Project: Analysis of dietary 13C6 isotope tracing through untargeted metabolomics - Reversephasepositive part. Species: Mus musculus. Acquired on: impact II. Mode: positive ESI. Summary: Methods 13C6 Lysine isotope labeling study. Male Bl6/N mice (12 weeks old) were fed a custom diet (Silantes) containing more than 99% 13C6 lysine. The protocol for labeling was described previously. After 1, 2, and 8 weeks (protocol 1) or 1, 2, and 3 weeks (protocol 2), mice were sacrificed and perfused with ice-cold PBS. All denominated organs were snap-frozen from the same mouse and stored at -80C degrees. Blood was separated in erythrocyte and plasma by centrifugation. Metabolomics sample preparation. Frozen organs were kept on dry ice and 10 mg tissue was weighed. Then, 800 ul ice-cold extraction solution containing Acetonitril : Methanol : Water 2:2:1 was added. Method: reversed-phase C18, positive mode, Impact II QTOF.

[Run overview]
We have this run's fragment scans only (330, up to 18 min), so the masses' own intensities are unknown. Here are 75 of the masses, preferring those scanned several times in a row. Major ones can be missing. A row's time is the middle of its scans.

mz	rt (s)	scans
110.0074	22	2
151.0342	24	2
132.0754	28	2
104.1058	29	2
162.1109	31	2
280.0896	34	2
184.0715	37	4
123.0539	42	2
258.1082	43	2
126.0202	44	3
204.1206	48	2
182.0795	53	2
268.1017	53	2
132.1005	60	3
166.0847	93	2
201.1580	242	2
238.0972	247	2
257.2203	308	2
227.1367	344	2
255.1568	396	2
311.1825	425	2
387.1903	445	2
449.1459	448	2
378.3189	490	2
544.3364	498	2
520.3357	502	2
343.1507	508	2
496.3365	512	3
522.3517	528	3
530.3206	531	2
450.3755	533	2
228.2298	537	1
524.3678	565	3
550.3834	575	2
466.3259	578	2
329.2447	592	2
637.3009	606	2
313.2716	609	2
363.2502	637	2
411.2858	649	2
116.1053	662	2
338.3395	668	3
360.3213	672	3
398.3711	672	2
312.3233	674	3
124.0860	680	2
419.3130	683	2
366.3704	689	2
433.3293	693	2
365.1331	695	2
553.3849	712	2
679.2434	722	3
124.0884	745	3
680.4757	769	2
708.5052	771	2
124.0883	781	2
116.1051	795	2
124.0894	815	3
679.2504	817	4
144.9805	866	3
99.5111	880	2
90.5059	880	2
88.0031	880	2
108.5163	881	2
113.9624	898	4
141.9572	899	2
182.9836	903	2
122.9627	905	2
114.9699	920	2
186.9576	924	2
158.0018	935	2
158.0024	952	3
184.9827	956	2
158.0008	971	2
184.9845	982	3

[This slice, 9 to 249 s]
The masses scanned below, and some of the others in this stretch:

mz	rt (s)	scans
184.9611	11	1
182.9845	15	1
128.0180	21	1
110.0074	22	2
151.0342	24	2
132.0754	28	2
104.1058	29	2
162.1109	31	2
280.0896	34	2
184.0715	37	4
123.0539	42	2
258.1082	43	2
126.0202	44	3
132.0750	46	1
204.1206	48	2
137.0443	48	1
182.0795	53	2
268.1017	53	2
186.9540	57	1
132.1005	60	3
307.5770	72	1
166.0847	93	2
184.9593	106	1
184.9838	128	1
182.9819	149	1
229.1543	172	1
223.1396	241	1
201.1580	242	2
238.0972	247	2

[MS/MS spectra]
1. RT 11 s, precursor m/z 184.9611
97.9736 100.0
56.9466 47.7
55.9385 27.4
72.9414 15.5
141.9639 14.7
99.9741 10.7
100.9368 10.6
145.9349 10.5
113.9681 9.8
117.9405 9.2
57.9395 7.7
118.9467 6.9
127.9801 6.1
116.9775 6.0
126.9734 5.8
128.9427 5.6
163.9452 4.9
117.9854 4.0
Reads as inorganic or metal-containing ion. Estimated probability 0.65.

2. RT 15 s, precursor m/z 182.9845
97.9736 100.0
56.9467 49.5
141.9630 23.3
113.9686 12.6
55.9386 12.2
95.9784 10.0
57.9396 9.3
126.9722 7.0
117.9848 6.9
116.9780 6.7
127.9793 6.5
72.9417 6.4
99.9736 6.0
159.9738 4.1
Reads as inorganic or metal-containing ion. A better scan would help confirm this. Estimated probability 0.78.

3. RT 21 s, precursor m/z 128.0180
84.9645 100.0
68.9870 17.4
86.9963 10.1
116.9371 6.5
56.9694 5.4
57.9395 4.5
Reads as inorganic or metal-containing ion. Estimated probability 0.65.

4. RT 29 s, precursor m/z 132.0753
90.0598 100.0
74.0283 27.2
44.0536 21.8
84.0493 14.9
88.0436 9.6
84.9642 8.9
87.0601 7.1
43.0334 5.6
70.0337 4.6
Ion formula probably C4H10N3O2+. Another ion of the same compound would help confirm this. Much of the strong signal is not assigned to this ion.

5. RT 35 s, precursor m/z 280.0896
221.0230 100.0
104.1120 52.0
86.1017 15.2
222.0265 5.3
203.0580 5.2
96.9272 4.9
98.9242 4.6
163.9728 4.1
Composition C8H20NNaO6P+; not identified further. Much of the strong signal is not assigned to this ion.

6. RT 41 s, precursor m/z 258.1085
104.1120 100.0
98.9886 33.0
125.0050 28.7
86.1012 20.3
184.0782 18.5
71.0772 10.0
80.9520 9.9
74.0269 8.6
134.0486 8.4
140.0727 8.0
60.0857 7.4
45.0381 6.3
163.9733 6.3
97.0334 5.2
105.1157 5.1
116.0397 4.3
Composition C8H21NO6P+; not identified further. Much of the strong signal is not assigned to this ion.

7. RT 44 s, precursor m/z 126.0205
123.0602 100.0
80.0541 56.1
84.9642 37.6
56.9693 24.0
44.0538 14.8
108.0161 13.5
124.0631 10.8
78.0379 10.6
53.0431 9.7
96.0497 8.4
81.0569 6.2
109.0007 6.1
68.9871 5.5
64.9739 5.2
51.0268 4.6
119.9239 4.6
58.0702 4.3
Ion formula probably C2H8NO3S+. A better scan would help confirm this. Much of the strong signal is not assigned to this ion.

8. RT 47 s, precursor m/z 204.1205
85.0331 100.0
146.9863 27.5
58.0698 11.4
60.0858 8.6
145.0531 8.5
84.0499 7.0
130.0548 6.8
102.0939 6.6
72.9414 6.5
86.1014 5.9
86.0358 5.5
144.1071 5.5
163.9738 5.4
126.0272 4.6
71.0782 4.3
Ion formula probably C9H18NO4+. A better scan would help confirm this. Much of the strong signal is not assigned to this ion.

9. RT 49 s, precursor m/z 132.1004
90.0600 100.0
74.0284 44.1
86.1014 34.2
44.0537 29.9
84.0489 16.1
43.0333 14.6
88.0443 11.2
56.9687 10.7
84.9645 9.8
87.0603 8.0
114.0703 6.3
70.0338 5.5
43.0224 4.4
Ion formula probably C6H14NO2+. A better scan would help confirm this. Much of the strong signal is not assigned to this ion.

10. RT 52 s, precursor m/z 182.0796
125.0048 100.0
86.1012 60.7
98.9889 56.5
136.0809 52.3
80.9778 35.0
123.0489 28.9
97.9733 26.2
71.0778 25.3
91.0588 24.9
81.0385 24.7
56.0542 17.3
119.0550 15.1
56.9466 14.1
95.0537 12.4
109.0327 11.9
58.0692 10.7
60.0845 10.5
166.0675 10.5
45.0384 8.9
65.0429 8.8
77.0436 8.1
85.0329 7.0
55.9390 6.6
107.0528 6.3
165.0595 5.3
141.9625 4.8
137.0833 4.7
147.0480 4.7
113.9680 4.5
Composition C9H12NO3+; not identified further. A better scan would help confirm this. Much of the strong signal is not assigned to this ion.

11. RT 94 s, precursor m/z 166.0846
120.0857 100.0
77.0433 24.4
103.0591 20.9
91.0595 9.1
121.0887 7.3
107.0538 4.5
Ion formula probably C9H12NO2+. A better scan would help confirm this. Much of the strong signal is not assigned to this ion.

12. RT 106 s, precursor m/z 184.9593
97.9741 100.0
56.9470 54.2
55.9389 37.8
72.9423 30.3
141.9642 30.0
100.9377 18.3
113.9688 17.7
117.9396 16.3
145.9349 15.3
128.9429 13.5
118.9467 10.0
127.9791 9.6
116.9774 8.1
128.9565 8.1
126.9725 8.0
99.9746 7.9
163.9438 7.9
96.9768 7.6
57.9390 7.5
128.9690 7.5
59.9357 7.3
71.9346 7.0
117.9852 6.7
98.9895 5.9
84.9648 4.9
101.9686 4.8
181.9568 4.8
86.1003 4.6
Reads as inorganic or metal-containing ion. Estimated probability 0.65.

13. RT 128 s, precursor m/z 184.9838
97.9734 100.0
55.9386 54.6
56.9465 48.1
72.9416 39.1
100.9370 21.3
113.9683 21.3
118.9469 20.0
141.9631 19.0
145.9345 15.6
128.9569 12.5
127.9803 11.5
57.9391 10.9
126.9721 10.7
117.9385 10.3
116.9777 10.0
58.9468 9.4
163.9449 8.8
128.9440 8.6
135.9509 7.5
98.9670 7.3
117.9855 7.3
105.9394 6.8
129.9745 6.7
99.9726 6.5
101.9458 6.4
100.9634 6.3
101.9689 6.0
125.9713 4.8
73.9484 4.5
Reads as inorganic or metal-containing ion. Estimated probability 0.80.

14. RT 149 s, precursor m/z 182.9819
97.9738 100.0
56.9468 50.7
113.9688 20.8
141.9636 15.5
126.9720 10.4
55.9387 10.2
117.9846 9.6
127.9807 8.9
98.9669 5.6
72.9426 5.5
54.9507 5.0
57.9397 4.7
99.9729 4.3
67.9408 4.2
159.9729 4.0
Reads as inorganic or metal-containing ion. Estimated probability 0.65.

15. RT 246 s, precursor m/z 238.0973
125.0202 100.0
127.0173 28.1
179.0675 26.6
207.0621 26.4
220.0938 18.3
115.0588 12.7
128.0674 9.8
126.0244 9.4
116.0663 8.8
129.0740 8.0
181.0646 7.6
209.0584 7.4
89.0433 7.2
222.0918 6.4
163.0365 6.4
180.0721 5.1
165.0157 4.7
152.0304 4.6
Ion formula probably C13H17ClNO+. A better scan would help confirm this. Much of the strong signal is not assigned to this ion.

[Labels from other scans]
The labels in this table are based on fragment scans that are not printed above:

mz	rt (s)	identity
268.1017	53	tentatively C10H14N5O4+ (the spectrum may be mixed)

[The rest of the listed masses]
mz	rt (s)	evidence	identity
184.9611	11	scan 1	probably an inorganic or metal-containing ion
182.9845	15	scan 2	probably an inorganic or metal-containing ion
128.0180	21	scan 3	probably an inorganic or metal-containing ion
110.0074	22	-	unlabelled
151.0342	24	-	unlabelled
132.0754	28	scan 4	tentatively C4H10N3O2+ (the spectrum may be mixed)
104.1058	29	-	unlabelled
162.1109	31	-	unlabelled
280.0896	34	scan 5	probably C8H20NNaO6P+ (the spectrum may be mixed)
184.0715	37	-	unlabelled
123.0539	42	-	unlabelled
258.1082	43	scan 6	probably C8H21NO6P+ (the spectrum may be mixed)
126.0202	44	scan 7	tentatively C2H8NO3S+ (the spectrum may be mixed)
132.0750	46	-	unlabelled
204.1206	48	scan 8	tentatively C9H18NO4+ (the spectrum may be mixed)
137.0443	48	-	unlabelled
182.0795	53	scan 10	probably C9H12NO3+ (the spectrum may be mixed)
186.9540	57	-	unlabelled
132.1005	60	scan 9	tentatively C6H14NO2+ (the spectrum may be mixed)
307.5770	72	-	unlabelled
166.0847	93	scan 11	tentatively C9H12NO2+ (the spectrum may be mixed)
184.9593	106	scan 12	probably an inorganic or metal-containing ion
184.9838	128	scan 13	probably an inorganic or metal-containing ion
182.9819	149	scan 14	probably an inorganic or metal-containing ion
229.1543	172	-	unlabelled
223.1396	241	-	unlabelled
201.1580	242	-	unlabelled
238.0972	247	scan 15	tentatively C13H17ClNO+ (the spectrum may be mixed)